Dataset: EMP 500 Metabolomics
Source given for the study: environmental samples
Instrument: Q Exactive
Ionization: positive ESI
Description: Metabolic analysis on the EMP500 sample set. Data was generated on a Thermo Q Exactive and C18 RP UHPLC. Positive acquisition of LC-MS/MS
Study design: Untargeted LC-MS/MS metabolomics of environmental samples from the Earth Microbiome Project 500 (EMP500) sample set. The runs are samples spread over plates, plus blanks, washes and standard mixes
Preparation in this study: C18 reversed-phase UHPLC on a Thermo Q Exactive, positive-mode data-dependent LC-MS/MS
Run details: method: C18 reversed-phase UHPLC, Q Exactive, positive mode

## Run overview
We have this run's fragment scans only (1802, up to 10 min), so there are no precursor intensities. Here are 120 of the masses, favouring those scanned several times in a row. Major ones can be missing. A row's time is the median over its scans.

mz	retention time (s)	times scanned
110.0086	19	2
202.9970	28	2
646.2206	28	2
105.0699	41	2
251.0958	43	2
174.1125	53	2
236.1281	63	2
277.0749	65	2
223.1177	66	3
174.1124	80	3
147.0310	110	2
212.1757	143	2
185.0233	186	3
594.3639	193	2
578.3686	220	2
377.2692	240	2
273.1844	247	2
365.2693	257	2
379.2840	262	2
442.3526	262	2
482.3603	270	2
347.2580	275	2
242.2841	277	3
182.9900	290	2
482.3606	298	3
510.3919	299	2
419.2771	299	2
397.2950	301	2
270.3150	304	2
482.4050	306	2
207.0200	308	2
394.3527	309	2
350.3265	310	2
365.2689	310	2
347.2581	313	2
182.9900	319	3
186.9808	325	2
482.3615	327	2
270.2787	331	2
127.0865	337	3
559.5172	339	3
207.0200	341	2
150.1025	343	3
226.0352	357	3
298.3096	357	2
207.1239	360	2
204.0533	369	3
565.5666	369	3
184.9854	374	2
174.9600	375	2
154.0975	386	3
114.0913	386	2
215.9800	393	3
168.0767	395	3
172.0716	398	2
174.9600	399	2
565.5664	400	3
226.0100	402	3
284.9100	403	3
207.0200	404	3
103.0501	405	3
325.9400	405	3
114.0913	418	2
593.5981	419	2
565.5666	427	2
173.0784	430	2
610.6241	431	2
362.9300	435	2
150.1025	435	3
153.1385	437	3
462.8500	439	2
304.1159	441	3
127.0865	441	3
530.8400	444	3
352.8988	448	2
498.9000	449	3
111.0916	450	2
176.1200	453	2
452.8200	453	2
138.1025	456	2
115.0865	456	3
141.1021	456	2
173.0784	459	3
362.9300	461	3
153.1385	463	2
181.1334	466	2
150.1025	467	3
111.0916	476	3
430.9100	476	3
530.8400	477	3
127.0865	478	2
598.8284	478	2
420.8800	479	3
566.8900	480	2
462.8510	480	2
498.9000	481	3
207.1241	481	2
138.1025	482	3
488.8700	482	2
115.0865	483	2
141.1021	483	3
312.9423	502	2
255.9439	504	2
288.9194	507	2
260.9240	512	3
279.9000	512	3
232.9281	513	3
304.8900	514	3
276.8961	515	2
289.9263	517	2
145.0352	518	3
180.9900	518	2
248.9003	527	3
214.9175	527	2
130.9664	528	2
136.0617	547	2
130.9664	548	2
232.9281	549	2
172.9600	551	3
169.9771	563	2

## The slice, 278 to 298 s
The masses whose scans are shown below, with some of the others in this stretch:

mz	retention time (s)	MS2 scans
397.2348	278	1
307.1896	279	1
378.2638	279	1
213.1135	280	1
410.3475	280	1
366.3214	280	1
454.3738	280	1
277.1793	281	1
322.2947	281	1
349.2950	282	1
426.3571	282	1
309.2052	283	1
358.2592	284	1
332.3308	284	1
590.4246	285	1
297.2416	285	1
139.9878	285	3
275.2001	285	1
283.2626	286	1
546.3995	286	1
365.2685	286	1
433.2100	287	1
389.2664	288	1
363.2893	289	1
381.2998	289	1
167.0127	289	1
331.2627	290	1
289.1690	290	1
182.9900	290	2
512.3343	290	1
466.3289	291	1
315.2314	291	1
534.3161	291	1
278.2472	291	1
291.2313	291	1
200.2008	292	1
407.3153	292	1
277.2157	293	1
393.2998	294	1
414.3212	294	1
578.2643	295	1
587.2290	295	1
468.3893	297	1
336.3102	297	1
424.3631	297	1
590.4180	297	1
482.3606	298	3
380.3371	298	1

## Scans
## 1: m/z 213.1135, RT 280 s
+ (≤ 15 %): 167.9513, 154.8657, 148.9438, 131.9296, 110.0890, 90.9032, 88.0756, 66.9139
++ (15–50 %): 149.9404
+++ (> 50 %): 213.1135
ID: Likely inorganic or metal-containing ion.

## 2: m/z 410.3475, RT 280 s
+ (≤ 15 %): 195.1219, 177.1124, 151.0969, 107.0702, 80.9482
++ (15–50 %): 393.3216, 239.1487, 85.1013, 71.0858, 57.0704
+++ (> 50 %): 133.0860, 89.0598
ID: [M+NH4]+ of C21H44O6; a weak lead is 2-[2-[2-[2-(2-undecoxyethoxy)ethoxy]ethoxy]ethoxy]ethanol, CCCCCCCCCCCOCCOCCOCCOCCOCCO or something close to it. Likely class: Organooxygen compounds.
Peak formulas, by exact mass:
  57.0704 C4H9+
  71.0858 C5H11+
  85.1013 C6H13+
  151.0969 C6H15O4+
  239.1487 C10H23O6+ (C11H25N lost)
  393.3216 C21H45O6+ (NH3 lost)

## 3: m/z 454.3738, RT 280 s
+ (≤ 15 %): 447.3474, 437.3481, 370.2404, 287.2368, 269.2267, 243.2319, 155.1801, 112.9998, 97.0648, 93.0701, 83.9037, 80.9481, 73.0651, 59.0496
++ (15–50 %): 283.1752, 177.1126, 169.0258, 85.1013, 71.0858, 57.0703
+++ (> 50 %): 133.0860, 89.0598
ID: [M+NH4]+ of C23H48O7; a weak lead is CCCCCCCCCCCOCCOCCOCCOCCOCCOCCO or something close to it. Likely class: Organooxygen compounds.
Peak formulas, by exact mass:
  57.0703 C4H9+
  71.0858 C5H11+
  73.0651 C4H9O+
  85.1013 C6H13+
  89.0598 C4H9O2+
  133.0860 C6H13O3+
  177.1126 C8H17O4+
  283.1752 C12H27O7+ (C11H25N lost)
  437.3481 C23H49O7+ (NH3 lost)

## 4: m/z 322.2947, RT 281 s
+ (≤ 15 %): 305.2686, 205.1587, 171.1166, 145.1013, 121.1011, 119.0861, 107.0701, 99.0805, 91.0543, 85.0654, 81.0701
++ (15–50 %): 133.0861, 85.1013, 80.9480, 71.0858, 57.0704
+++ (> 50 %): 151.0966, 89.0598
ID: Likely 2-[2-(2-undecoxyethoxy)ethoxy]ethanol, CCCCCCCCCCCOCCOCCOCCO or a close isomer (C17H36O4, [M+NH4]+). Likely class: Organooxygen compounds.
Peak formulas, by exact mass:
  57.0704 C4H9+
  71.0858 C5H11+
  85.1013 C6H13+
  99.0805 C6H11O+
  151.0966 C6H15O4+ (C11H25N lost)
  305.2686 C17H37O4+ (NH3 lost)

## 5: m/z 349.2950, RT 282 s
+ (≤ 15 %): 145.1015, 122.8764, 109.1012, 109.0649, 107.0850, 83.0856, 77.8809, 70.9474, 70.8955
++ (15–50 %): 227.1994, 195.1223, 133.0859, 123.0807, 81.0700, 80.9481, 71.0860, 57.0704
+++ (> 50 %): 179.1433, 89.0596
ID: Ion C19H41O5+, likely [M+H]+ of C19H40O5; structure open. Likely class: Organooxygen compounds.
Possible structures for C19H40O5 [M+H]+ (probability):
  2-[2-[2-(2-undecoxyethoxy)ethoxy]ethoxy]ethanol, CCCCCCCCCCCOCCOCCOCCOCCO 0.34
  not listed 0.66
Peak formulas, by exact mass:
  57.0704 C4H9+
  71.0860 C5H11+
  81.0700 C6H9+
  83.0856 C6H11+
  107.0850 C8H11+
  109.0649 C7H9O+
  109.1012 C8H13+
  123.0807 C8H11O+
  145.1015 C11H13+
  179.1433 C12H19O+
  195.1223 C8H19O5+ (C11H22 lost)

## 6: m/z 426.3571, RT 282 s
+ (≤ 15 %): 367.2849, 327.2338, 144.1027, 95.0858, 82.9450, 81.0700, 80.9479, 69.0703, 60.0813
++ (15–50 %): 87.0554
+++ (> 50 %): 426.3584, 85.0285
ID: [M+H]+ of CAR 18:1, C25H47NO4 (rule-based lipid annotation).
Peak formulas, by exact mass:
  60.0813 C3H10N+
  69.0703 C5H9+
  85.0285 C4H5O2+
  426.3584 C25H48NO4+ (precursor)

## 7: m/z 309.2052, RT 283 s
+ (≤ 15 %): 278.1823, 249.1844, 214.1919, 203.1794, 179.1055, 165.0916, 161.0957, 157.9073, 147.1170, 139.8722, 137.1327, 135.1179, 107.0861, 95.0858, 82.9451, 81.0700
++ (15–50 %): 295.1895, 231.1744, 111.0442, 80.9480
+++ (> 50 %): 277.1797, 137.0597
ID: Ion formula C18H29O4+; adduct and structure open.
Possible structures for C18H28O4 [M+H]+ (probability):
  5-O-Methylembelin, CCCCCCCCCCCC1=C(O)C(=O)C=C(OC)C1=O 0.10
  not listed 0.90
Peak formulas, by exact mass:
  81.0700 C6H9+
  111.0442 C6H7O2+ (C12H22O2 lost)
  137.0597 C8H9O2+ (C10H20O2 lost)
  147.1170 C11H15+ (C7H14O4 lost)
  203.1794 C15H23+ (C3H6O4 lost)
  231.1744 C16H23O+ (C2H6O3 lost)
  249.1844 C16H25O2+ (C2H4O2 lost)
  277.1797 C17H25O3+ (CH4O lost)
  295.1895 C17H27O4+ (CH2 lost)

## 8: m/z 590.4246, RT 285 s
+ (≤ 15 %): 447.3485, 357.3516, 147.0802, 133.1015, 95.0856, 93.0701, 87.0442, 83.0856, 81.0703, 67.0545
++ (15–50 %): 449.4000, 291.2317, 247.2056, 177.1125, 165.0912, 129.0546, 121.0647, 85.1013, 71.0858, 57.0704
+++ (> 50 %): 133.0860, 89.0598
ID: [M+NH4]+ of C31H56O9; a weak lead is CCCCCCCCCc1ccc(OCCOCCOCCOCCOCCOCCOCCOCCO)cc1 or something close to it. Likely class: Phenol ethers.
Possible structures for C31H56O9 [M+NH4]+ (probability):
  CCCCCCCCCc1ccc(OCCOCCOCCOCCOCCOCCOCCOCCO)cc1 0.42
  CCCCCCC(C)(C)c1ccc(OCCOCCOCCOCCOCCOCCOCCOCCO)cc1 0.07
  CCC(C)CCC(CC)c1ccc(OCCOCCOCCOCCOCCOCCOCCOCCO)cc1 0.03
  not listed 0.48
Peak formulas, by exact mass:
  57.0704 C4H9+
  67.0545 C5H7+
  71.0858 C5H11+
  81.0703 C6H9+
  83.0856 C6H11+
  85.1013 C6H13+
  87.0442 C4H7O2+
  93.0701 C7H9+
  95.0856 C7H11+
  121.0647 C8H9O+
  129.0546 C6H9O3+
  133.1015 C10H13+
  147.0802 C10H11O+
  165.0912 C10H13O2+
  247.2056 C17H27O+
  291.2317 C19H31O2+
  447.3485 C28H47O4+
  449.4000 C29H53O3+ (C2H7NO6 lost)

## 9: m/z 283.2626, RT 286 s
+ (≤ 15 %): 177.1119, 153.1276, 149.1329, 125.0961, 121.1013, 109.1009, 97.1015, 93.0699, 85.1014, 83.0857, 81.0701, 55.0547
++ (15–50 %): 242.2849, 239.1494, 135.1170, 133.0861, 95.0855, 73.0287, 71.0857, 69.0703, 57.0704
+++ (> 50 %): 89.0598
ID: Ion formula probably C18H35O2+.
Peak formulas, by exact mass:
  55.0547 C4H7+
  57.0704 C4H9+
  69.0703 C5H9+
  71.0857 C5H11+
  73.0287 C3H5O2+
  81.0701 C6H9+
  83.0857 C6H11+
  85.1014 C6H13+ (C12H22O2 lost)
  93.0699 C7H9+
  95.0855 C7H11+ (C11H24O2 lost)
  97.1015 C7H13+ (C11H22O2 lost)
  109.1009 C8H13+ (C10H22O2 lost)
  121.1013 C9H13+
  125.0961 C8H13O+ (C10H22O lost)
  135.1170 C10H15+
  149.1329 C11H17+
  153.1276 C10H17O+ (C8H18O lost)

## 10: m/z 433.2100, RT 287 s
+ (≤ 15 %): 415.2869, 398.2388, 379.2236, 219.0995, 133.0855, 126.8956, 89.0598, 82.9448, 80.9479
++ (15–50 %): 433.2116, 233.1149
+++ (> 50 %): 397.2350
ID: Neutral losses: HCl to 397.2350. Low-mass fragments fit 89.0598 C4H9O2+. Formula: undetermined. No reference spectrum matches.

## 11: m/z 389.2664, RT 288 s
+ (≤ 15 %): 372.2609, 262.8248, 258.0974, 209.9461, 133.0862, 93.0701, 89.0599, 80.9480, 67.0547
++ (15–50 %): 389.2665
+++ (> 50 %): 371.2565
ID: Ion C22H38NaO4+, likely [M+Na]+ of C22H38O4; structure open. A better scan would help confirm this.
Possible structures for C22H38O4 [M+Na]+ (probability):
  C=CC(O)(CC=CC1C(O)CC(=O)C1CCCCCCCO)CCCC 0.18
  CCCCCC(O)C=CC1C(CCCCCCC(=O)O)=C(CC)CC1O 0.06
  7-[2-(3-hydroxydec-1-enyl)-5-oxocyclopentyl]heptanoic acid, CCCCCCCC(O)C=CC1CCC(=O)C1CCCCCCC(=O)O 0.05
  CCCCC(C)(O)CC=CC1C(O)CC(=O)C1CCCCCCC(C)=O 0.04
  not listed 0.67
Peak formulas, by exact mass:
  371.2565 C22H36NaO3+ (H2O lost)
  389.2665 C22H38NaO4+ (precursor)

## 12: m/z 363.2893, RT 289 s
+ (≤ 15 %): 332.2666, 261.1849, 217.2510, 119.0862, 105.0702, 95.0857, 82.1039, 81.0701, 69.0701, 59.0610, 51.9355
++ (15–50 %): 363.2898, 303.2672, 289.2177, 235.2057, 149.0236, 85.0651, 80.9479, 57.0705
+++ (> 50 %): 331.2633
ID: Ion formula probably C23H39O3+.
Possible structures for C23H38O3 [M+H]+ (probability):
  CCCCOC1CCC2C3CCC4COC(=O)CCC4(C)C3CCC12C 0.11
  Benzoic acid, 2-hydroxy-6-pentadecyl-, methyl ester, CCCCCCCCCCCCCCCc1cccc(O)c1C(=O)OC 0.08
  (1-methoxy-7-methyloctan-2-yl) 3,5-dipropylbenzoate, CCCc1cc(CCC)cc(C(=O)OC(CCCCC(C)C)COC)c1 0.05
  not listed 0.76
Peak formulas, by exact mass:
  57.0705 C4H9+
  69.0701 C5H9+
  81.0701 C6H9+
  85.0651 C5H9O+
  95.0857 C7H11+
  105.0702 C8H9+
  119.0862 C9H11+
  235.2057 C16H27O+ (C7H12O2 lost)
  261.1849 C17H25O2+ (C6H14O lost)
  289.2177 C19H29O2+ (C4H10O lost)
  303.2672 C21H35O+ (C2H4O2 lost)
  331.2633 C22H35O2+ (CH4O lost)
  363.2898 C23H39O3+ (precursor)

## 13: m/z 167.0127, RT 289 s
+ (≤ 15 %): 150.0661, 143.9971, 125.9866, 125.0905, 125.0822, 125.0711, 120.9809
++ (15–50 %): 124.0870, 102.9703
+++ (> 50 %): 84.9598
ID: Likely calcium adduct ion: CaC5H7N2O2+.

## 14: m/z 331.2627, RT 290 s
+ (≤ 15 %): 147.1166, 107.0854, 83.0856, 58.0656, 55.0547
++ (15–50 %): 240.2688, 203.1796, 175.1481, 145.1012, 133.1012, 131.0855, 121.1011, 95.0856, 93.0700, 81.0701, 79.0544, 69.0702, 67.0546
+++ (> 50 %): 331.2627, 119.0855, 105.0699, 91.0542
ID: Ion C22H35O2+, likely [M+H]+ of C22H34O2; structure open. Likely class: Fatty Acyls.
Peak formulas, by exact mass:
  55.0547 C4H7+
  67.0546 C5H7+
  69.0702 C5H9+
  79.0544 C6H7+
  81.0701 C6H9+
  83.0856 C6H11+
  91.0542 C7H7+
  93.0700 C7H9+
  95.0856 C7H11+
  105.0699 C8H9+
  107.0854 C8H11+
  119.0855 C9H11+
  121.1011 C9H13+
  131.0855 C10H11+
  133.1012 C10H13+ (C12H22O2 lost)
  145.1012 C11H13+ (C11H22O2 lost)
  147.1166 C11H15+ (C11H20O2 lost)
  175.1481 C13H19+ (C9H16O2 lost)
  203.1796 C15H23+ (C7H12O2 lost)
  331.2627 C22H35O2+ (precursor)

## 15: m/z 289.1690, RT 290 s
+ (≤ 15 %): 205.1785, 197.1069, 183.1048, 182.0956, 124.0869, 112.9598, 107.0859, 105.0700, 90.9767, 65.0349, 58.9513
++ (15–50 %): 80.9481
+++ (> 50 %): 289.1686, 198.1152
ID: Tentatively DTPD, Cc1ccccc1Nc1ccc(Nc2ccccc2C)cc1 (C20H20N2, [M+H]+). Likely class: Benzene and substituted derivatives.
Possible structures for C20H20N2 [M+H]+ (probability):
  DTPD, Cc1ccccc1Nc1ccc(Nc2ccccc2C)cc1 0.63
  1-N,4-N-bis(4-methylphenyl)benzene-1,4-diamine, Cc1ccc(Nc2ccc(Nc3ccc(C)cc3)cc2)cc1 0.08
  1-N,4-N-bis(3-methylphenyl)benzene-1,4-diamine, Cc1cccc(Nc2ccc(Nc3cccc(C)c3)cc2)c1 0.03
  not listed 0.26
Peak formulas, by exact mass:
  105.0700 C8H9+ (C12H12N2 lost)
  107.0859 C8H11+ (C12H10N2 lost)
  182.0956 C13H12N+ (C7H9N lost)
  197.1069 C13H13N2+ (C7H8 lost)
  198.1152 C13H14N2+•
  289.1686 C20H21N2+ (precursor)

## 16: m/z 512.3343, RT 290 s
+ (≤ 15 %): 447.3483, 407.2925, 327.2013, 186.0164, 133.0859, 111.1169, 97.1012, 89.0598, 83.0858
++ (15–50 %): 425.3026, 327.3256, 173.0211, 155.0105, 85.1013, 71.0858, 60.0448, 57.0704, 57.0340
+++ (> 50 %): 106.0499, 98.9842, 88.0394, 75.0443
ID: Likely the lipid LPS O-18:0 (C24H50NO8P, [M+H]+).
Peak formulas, by exact mass:
  57.0340 C3H5O+
  57.0704 C4H9+
  60.0448 C2H6NO+
  71.0858 C5H11+
  75.0443 C3H7O2+
  83.0858 C6H11+
  85.1013 C6H13+
  88.0394 C3H6NO2+
  89.0598 C4H9O2+
  97.1012 C7H13+
  98.9842 H4O4P+
  106.0499 C3H8NO3+
  111.1169 C8H15+
  133.0859 C6H13O3+
  155.0105 C3H8O5P+
  173.0211 C3H10O6P+
  186.0164 C3H9NO6P+
  327.3256 C21H43O2+ (C3H8NO6P lost)
  407.2925 C21H44O5P+ (C3H7NO3 lost)
  425.3026 C21H46O6P+ (C3H5NO2 lost)

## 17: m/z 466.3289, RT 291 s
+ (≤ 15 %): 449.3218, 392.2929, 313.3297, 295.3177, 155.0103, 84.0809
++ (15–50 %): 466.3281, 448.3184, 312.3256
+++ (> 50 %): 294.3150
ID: Ion C23H49NO6P+, likely [M+H]+ of C23H48NO6P; structure open. Likely class: Glycerophospholipids.
Peak formulas, by exact mass:
  84.0809 C5H10N+
  155.0103 C3H8O5P+
  294.3150 C20H40N+ (C3H9O6P lost)
  312.3256 C20H42NO+ (C3H7O5P lost)
  392.2929 C20H43NO4P+ (C3H6O2 lost)
  448.3184 C23H47NO5P+ (H2O lost)
  466.3281 C23H49NO6P+ (precursor)

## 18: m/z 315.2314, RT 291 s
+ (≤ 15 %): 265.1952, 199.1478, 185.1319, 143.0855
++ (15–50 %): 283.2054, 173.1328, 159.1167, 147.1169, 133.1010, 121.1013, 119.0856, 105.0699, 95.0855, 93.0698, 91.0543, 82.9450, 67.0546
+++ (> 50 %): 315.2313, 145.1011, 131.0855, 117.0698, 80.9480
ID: Ion formula C21H31O2+; adduct and structure open.
Peak formulas, by exact mass:
  67.0546 C5H7+
  91.0543 C7H7+
  93.0698 C7H9+
  95.0855 C7H11+
  105.0699 C8H9+
  117.0698 C9H9+ (C12H22O2 lost)
  119.0856 C9H11+ (C12H20O2 lost)
  121.1013 C9H13+ (C12H18O2 lost)
  131.0855 C10H11+ (C11H20O2 lost)
  133.1010 C10H13+ (C11H18O2 lost)
  143.0855 C11H11+ (C10H20O2 lost)
  145.1011 C11H13+ (C10H18O2 lost)
  147.1169 C11H15+ (C10H16O2 lost)
  159.1167 C12H15+ (C9H16O2 lost)
  173.1328 C13H17+ (C8H14O2 lost)
  185.1319 C14H17+ (C7H14O2 lost)
  199.1478 C15H19+ (C6H12O2 lost)
  265.1952 C20H25+
  283.2054 C20H27O+ (CH4O lost)
  315.2313 C21H31O2+ (precursor)

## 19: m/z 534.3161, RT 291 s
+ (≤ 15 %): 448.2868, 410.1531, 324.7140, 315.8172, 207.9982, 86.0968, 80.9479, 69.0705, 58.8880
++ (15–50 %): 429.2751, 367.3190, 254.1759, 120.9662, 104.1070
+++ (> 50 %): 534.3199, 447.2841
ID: Elutes with scan 16, and the two masses fit one molecule, C24H50NO8P, as [M+H]+ there and [M+Na]+ here. Likely the lipid LPS O-18:0 (C24H50NO8P, [M+Na]+).
Peak formulas, by exact mass:
  69.0705 C5H9+
  86.0968 C5H12N+
  104.1070 C5H14NO+
  207.9982 C3H8NNaO6P+
  254.1759 C14H24NO3+
  447.2841 C21H45NaO6P+ (C3H5NO2 lost)
  534.3199 C24H50NNaO8P+ (precursor)

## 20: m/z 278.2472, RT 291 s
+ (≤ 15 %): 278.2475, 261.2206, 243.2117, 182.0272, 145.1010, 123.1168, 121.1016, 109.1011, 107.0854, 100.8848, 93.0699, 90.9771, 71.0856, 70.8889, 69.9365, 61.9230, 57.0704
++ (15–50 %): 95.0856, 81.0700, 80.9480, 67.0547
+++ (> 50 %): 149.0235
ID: Ion formula probably C18H32NO+. Much of the strong signal is not assigned to this ion.

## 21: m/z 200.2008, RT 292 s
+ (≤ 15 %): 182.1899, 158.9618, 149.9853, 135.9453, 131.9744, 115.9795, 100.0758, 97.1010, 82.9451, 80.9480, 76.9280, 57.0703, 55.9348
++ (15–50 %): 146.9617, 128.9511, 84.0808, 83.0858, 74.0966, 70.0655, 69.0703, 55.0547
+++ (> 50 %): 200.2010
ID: Ion formula probably C12H26NO+.
Peak formulas, by exact mass:
  55.0547 C4H7+ (C8H19NO lost)
  57.0703 C4H9+ (C8H17NO lost)
  69.0703 C5H9+ (C7H17NO lost)
  70.0655 C4H8N+ (C8H18O lost)
  74.0966 C4H12N+ (C8H14O lost)
  83.0858 C6H11+ (C6H15NO lost)
  84.0808 C5H10N+ (C7H16O lost)
  97.1010 C7H13+ (C5H13NO lost)
  100.0758 C5H10NO+ (C7H16 lost)
  182.1899 C12H24N+ (H2O lost)
  200.2010 C12H26NO+ (precursor)

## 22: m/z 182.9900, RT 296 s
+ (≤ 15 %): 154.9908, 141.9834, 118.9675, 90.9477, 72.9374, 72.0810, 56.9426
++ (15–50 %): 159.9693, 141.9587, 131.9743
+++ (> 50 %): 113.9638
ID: Likely inorganic or metal-containing ion.

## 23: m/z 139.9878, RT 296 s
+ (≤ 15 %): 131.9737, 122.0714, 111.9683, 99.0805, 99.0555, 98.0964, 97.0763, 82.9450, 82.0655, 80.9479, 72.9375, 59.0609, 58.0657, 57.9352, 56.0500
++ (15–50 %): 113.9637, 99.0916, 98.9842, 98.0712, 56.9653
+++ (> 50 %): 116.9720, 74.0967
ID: Likely inorganic or metal-containing ion. A better scan would help confirm this.

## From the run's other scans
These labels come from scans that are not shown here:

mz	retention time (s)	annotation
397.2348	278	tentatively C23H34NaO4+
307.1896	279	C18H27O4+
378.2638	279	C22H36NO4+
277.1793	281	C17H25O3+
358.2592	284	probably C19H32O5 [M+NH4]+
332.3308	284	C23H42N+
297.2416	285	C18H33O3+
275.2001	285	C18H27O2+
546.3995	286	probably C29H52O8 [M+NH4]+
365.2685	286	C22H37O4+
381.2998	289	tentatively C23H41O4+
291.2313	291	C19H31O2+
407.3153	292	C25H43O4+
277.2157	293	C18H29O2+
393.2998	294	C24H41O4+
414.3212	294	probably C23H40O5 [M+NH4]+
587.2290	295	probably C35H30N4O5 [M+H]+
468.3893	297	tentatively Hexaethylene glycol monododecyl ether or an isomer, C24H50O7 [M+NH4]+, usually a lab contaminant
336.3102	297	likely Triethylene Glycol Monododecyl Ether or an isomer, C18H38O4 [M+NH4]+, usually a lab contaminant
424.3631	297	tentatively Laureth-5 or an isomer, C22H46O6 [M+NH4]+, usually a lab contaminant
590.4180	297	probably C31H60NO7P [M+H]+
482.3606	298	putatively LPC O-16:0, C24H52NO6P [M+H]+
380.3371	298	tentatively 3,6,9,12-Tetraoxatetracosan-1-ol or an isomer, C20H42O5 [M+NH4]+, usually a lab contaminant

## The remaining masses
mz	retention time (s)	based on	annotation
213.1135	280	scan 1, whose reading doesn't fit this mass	unlabelled
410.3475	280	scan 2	tentatively 2-[2-[2-[2-(2-undecoxyethoxy)ethoxy]ethoxy]ethoxy]ethanol or an isomer, C21H44O6 [M+NH4]+, usually a lab contaminant
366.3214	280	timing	probably [M+NH4]+ of the molecule that gives 349.2950 (C19H40O5)
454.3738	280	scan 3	tentatively CCCCCCCCCCCOCCOCCOCCOCCOCCOCCO or an isomer, C23H48O7 [M+NH4]+, usually a lab contaminant
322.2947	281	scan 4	likely 2-[2-(2-undecoxyethoxy)ethoxy]ethanol or an isomer, C17H36O4 [M+NH4]+, usually a lab contaminant
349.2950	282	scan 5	probably C19H40O5 [M+H]+
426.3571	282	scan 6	CAR 18:1, C25H47NO4 [M+H]+
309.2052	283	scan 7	C18H29O4+
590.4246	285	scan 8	tentatively CCCCCCCCCc1ccc(OCCOCCOCCOCCOCCOCCOCCOCCO)cc1 or an isomer, C31H56O9 [M+NH4]+, usually a lab contaminant
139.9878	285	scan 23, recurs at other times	probably an inorganic or metal-containing ion (perhaps background, or a peak's tail)
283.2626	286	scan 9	tentatively C18H35O2+
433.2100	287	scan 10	unlabelled
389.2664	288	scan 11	probably C22H38O4 [M+Na]+
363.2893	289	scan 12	tentatively C23H39O3+
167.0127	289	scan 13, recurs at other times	probably a calcium adduct ion (perhaps background, or a peak's tail)
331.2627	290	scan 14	probably C22H34O2 [M+H]+
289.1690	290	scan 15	tentatively DTPD, C20H20N2 [M+H]+, usually a lab contaminant
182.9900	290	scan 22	probably an inorganic or metal-containing ion
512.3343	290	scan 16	likely LPS O-18:0, C24H50NO8P [M+H]+
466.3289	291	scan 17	probably C23H48NO6P [M+H]+
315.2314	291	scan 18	C21H31O2+
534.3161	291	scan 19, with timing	probably [M+Na]+ of the molecule that gives 512.3343 (likely LPS O-18:0)
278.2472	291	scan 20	tentatively C18H32NO+ (the spectrum may be mixed)
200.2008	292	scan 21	tentatively C12H26NO+
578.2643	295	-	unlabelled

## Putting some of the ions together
- At 282 s, 2 masses probably come from one molecule, C19H40O5: 349.2950 [M+H]+ and 366.3214 [M+NH4]+.
- At 290 s, 2 masses probably come from one molecule, likely LPS O-18:0 (C24H50NO8P): 512.3343 [M+H]+ and 534.3161 [M+Na]+.